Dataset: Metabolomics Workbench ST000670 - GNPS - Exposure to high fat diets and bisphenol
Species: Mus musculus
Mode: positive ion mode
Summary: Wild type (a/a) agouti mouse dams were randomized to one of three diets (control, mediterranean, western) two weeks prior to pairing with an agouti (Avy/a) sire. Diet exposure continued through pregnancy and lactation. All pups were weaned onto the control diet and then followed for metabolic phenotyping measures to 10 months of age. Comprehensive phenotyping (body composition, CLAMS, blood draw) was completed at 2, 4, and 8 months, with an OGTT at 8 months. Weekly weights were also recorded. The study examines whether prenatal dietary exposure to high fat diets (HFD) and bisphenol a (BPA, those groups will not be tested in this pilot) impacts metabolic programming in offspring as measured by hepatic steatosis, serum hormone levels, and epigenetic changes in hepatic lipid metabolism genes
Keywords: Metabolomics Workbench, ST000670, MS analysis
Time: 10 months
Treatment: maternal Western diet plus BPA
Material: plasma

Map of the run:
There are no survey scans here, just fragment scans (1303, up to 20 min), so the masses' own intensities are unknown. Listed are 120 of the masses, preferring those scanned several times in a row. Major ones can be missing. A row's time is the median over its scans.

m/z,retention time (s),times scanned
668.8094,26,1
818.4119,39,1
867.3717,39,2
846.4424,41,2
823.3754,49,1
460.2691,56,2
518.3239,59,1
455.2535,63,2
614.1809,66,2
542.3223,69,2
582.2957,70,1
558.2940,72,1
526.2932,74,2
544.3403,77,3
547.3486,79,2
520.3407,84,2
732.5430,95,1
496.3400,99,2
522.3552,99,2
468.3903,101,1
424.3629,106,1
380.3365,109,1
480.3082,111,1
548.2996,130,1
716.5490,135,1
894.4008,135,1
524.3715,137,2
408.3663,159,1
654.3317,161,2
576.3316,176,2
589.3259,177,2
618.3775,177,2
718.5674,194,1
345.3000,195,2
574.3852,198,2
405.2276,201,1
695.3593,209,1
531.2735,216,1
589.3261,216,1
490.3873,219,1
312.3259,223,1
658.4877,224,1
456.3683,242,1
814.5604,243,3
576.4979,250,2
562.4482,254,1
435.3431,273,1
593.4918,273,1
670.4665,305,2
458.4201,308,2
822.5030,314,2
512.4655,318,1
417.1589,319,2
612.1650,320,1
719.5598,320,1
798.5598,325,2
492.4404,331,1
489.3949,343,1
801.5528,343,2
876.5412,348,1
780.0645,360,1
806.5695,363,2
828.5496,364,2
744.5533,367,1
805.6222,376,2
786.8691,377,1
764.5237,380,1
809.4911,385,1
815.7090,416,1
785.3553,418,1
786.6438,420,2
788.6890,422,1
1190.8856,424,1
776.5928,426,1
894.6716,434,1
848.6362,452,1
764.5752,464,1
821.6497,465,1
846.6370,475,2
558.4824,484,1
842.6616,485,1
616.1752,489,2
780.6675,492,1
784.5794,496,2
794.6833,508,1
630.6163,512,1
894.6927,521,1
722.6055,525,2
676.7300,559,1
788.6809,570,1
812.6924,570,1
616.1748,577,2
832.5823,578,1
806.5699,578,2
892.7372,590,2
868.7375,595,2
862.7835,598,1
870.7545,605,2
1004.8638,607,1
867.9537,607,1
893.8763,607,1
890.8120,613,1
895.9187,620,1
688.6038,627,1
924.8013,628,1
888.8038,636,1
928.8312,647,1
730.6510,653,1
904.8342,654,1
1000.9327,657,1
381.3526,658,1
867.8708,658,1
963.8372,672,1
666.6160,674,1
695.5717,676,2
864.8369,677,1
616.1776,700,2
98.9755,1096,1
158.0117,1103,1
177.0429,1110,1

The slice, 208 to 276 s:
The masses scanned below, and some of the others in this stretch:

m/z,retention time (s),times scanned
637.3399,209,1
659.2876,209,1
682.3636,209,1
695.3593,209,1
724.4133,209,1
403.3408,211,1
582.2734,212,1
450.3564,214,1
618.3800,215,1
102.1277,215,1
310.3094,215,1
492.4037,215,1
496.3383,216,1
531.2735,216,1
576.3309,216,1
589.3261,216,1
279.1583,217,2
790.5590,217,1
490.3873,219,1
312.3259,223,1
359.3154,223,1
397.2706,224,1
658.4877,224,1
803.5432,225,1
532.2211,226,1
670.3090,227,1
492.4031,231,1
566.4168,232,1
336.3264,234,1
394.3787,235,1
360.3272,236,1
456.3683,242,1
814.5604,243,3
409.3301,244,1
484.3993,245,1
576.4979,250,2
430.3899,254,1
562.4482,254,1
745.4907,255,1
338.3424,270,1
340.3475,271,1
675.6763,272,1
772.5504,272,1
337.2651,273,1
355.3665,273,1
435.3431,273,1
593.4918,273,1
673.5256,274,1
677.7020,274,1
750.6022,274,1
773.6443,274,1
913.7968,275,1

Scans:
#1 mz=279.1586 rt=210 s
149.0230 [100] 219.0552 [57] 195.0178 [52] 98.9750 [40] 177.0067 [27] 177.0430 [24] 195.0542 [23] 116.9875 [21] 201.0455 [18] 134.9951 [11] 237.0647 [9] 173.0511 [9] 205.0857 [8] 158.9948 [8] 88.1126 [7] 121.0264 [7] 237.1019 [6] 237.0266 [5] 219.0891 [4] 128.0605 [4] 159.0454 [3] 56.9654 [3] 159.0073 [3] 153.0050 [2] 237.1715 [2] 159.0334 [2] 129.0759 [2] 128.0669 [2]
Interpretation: Composition C16H23O4+; not identified further. Possibly formed in the source. Some main peaks are unassigned, so the spectrum may be mixed.

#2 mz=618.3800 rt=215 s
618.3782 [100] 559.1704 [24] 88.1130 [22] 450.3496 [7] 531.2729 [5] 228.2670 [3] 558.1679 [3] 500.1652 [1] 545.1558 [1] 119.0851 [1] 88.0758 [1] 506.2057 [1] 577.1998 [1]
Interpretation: Small ions: 88.1130 C5H14N+, 88.0758 C4H10NO+. No formula scored well. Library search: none.

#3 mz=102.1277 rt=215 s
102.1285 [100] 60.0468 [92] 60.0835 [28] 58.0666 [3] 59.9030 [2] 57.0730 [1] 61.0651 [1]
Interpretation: Best ion formula, uncertain: C6H16N+.

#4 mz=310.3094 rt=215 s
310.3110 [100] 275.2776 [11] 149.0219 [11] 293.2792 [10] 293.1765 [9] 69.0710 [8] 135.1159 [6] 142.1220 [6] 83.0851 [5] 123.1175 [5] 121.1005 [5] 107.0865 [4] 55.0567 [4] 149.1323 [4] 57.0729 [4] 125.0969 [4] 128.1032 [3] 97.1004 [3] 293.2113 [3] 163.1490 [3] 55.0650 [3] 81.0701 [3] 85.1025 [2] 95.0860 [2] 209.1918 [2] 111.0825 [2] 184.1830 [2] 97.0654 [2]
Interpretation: Composition C20H40NO+; not identified further.

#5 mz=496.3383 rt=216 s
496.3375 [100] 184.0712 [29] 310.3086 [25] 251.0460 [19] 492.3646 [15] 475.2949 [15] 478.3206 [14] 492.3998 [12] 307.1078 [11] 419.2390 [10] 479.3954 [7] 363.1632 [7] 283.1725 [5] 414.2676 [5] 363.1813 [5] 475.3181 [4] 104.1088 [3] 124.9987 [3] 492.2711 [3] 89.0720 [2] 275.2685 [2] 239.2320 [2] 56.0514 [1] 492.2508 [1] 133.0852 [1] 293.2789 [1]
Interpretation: Best ion formula, uncertain: C24H51NO7P+.

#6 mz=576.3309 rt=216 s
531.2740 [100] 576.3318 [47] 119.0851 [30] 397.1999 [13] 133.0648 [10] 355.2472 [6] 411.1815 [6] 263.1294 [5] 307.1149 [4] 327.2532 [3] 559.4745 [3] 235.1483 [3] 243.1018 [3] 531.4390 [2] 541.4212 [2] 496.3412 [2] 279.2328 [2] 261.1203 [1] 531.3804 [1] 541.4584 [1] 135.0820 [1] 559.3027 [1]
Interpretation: Precursor loses C2H7N to 531.2740. Small ions: 119.0851 C9H11+. Formula candidates: C35H46NO6+ 0.36. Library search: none.

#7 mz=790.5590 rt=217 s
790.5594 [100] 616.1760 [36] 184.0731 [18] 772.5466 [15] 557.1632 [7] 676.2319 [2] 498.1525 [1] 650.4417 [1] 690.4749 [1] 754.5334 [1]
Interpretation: Best ion formula, uncertain: C42H81NO10P+.

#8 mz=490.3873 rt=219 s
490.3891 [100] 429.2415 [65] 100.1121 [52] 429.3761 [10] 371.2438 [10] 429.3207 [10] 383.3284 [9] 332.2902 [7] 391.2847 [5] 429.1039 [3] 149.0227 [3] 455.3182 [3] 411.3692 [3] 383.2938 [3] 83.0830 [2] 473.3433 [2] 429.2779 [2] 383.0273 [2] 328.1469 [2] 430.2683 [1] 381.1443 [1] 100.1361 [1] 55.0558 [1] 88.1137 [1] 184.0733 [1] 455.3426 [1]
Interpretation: Best ion formula, uncertain: C30H52NO4+. This scan alone may not settle the call.

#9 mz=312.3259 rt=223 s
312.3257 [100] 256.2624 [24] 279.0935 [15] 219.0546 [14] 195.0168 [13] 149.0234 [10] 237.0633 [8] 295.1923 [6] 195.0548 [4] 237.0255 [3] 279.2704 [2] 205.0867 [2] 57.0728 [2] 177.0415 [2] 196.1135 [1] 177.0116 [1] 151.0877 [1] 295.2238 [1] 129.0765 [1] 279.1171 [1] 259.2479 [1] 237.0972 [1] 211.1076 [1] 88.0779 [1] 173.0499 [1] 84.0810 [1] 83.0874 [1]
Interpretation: Composition C20H42NO+; not identified further. This scan alone may not settle the call.

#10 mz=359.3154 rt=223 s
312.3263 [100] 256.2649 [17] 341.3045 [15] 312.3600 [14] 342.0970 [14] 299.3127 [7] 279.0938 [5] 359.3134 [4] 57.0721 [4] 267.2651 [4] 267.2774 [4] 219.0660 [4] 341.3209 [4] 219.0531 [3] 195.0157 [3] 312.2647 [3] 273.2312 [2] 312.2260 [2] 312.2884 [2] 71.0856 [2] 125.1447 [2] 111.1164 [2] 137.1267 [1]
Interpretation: Composition C21H43O4+; not identified further. This scan alone may not settle the call. Some main peaks are unassigned, so the spectrum may be mixed.

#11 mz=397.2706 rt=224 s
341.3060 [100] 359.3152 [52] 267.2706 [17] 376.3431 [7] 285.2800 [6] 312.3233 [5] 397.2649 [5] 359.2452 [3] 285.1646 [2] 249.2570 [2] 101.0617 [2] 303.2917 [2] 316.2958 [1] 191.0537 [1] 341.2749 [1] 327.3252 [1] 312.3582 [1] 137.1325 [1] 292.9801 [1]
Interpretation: A weak lead: MG 18:0, C21H42O4, [M+K]+.
Assigned peaks: 341.3060 C21H41O3+ loss of HKO; 285.2800 C18H37O2+

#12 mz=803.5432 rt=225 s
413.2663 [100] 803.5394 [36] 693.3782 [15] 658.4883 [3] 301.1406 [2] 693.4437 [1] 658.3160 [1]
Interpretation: Best ion formula, uncertain: C48H76NaO8+.

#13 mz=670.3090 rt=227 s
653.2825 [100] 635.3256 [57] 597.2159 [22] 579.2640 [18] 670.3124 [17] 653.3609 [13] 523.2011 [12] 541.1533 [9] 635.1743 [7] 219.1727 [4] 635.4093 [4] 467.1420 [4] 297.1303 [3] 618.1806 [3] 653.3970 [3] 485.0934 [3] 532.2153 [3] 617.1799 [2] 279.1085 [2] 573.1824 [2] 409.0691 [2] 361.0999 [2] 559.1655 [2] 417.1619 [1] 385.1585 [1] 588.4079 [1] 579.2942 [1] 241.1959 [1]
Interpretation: Precursor loses NH3 to 653.2825. Formula candidates: C36H45N3NaO8+ 0.32. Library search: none.

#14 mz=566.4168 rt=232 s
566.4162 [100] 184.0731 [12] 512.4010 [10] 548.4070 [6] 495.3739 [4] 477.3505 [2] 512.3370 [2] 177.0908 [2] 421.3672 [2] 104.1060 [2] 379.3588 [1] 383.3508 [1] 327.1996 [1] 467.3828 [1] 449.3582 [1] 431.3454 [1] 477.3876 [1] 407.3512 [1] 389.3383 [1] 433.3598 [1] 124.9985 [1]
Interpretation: [M+H]+ of LPC 21:0, C29H60NO7P (rule-based lipid annotation). The spectrum gives chain length, not branching or attachment site.
Assigned peaks: 566.4162 C29H61NO7P+ (precursor); 548.4070 C29H59NO6P+ loss of H2O; 477.3505 C29H50O3P+; 421.3672 C27H49O3+; 407.3512 C26H47O3+; 383.3508 C24H47O3+; 379.3588 C25H47O2+; 184.0731 C5H15NO4P+; 177.0908 C11H13O2+; 104.1060 C5H14NO+

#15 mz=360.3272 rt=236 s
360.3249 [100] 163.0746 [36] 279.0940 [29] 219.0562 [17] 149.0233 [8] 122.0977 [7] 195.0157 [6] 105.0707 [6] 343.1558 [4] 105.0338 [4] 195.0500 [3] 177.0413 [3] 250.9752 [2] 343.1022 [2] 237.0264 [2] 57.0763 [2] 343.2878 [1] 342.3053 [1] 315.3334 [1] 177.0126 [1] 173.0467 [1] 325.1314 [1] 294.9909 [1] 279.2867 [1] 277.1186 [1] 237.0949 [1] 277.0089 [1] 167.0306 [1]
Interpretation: Best ion formula, uncertain: C24H42NO+. This scan alone may not settle the call.

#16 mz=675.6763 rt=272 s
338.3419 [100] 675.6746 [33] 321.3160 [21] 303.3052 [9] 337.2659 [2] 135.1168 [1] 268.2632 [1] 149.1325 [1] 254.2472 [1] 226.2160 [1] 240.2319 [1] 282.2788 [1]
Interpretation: Composition C44H87N2O2+; not identified further.
Assigned peaks: 675.6746 C44H87N2O2+ (precursor); 338.3419 C22H44NO+; 321.3160 C22H41O+; 303.3052 C22H39+

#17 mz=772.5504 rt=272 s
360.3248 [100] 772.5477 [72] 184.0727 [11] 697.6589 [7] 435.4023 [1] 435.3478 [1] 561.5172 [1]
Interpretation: A weak lead: PC 34:3;O, C42H78NO9P, [M+H]+. This ion alone may not settle the call.
Assigned peaks: 772.5477 C42H79NO9P+ (precursor); 360.3248 C24H42NO+; 184.0727 C5H15NO4P+

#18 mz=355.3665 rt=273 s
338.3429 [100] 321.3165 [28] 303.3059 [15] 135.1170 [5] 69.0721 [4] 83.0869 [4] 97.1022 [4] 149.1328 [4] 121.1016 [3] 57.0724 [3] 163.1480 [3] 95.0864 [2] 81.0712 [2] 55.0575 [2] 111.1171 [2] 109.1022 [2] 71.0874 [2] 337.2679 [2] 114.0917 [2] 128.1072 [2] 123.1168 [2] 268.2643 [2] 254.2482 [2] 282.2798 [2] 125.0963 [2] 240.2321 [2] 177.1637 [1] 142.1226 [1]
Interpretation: Best ion formula, uncertain: C22H47N2O+.
Assigned peaks: 338.3429 C22H44NO+ loss of NH3; 135.1170 C10H15+

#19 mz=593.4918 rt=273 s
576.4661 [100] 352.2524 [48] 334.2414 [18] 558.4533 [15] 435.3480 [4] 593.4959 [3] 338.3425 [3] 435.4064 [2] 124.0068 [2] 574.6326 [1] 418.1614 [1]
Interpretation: [M+NH4]+ of C32H65NO5S; a weak lead is Sulfobacin B, CC(C)CCCCCCCCCCCC(=O)NC(CS(=O)(=O)O)C(O)CCCCCCCCCCCC(C)C or something close to it.
Assigned peaks: 593.4959 C32H69N2O5S+ (precursor); 576.4661 C32H66NO5S+ loss of NH3; 558.4533 C32H64NO4S+ loss of H2O + NH3; 435.3480 C24H51O4S+; 352.2524 C17H38NO4S+; 334.2414 C17H36NO3S+

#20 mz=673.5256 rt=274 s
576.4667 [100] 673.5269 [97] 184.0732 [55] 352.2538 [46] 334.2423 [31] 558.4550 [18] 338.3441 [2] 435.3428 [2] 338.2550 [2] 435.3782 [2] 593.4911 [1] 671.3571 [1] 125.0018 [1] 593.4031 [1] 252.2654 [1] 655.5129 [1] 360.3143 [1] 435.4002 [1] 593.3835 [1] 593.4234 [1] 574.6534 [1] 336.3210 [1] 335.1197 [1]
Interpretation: sphingomyelin; SM 32:2;O2; C37H73N2O6P; [M+H]+. Sum composition; the individual chains are not resolved.
Assigned peaks: 673.5269 C37H74N2O6P+ (precursor); 184.0732 C5H15NO4P+

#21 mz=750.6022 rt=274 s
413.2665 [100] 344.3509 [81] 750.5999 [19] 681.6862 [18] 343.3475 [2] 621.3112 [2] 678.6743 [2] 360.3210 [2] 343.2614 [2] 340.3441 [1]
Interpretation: Formula candidates: C41H85NO8P+ 0.53. If right, neutral C41H84NO8P, [M+H]+. Under C41H85NO8P+: assigned ions: 413.2665 C19H42O7P+, 344.3509 C21H46NO2+. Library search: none.

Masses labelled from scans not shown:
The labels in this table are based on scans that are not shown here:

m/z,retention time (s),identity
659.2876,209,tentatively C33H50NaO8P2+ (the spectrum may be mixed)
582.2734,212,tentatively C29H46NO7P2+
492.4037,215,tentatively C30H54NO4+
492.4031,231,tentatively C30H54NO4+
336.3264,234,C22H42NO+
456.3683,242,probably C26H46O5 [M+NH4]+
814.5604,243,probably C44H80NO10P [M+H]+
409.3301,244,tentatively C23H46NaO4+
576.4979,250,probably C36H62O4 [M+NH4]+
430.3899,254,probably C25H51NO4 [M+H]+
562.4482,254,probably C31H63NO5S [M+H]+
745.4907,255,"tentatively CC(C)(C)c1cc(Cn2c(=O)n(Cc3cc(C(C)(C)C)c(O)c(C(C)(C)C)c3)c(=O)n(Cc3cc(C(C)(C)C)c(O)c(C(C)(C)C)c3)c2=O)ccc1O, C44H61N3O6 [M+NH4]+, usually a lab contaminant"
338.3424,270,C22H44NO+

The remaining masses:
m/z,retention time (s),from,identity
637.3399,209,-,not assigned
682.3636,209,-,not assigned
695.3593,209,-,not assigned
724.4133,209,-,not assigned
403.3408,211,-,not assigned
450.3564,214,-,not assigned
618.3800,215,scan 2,not assigned
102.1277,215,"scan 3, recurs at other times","tentatively C6H16N+ (perhaps background, or a peak's tail)"
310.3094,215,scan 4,probably C20H40NO+
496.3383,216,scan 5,tentatively C24H51NO7P+
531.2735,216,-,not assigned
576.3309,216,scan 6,not assigned
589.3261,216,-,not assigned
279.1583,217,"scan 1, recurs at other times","probably C16H23O4+ (the spectrum may be mixed) (perhaps background, or a peak's tail)"
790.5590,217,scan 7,tentatively C42H81NO10P+
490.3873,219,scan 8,tentatively C30H52NO4+
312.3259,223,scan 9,probably C20H42NO+
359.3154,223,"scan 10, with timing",probably [M+H]+ of the molecule that gives 397.2706 (tentatively MG 18:0)
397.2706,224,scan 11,"tentatively MG 18:0, C21H42O4 [M+K]+"
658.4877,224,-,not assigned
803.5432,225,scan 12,tentatively C48H76NaO8+
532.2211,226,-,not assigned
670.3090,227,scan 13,not assigned
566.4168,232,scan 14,"LPC 21:0, C29H60NO7P [M+H]+"
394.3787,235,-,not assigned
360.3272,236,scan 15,tentatively C24H42NO+
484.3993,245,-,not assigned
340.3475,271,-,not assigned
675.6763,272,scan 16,C44H87N2O2+
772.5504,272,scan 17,"tentatively PC 34:3;O, C42H78NO9P [M+H]+"
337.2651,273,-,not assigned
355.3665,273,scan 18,tentatively C22H47N2O+
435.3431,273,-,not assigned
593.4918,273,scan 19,"tentatively Sulfobacin B or an isomer, C32H65NO5S [M+NH4]+"
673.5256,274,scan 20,"SM 32:2;O2, C37H73N2O6P [M+H]+"
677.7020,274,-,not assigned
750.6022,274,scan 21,not assigned
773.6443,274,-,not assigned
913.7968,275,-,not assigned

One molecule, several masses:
- At 224 s, 2 masses probably come from one molecule, tentatively MG 18:0 (C21H42O4): 397.2706 [M+K]+ and 359.3154 [M+H]+.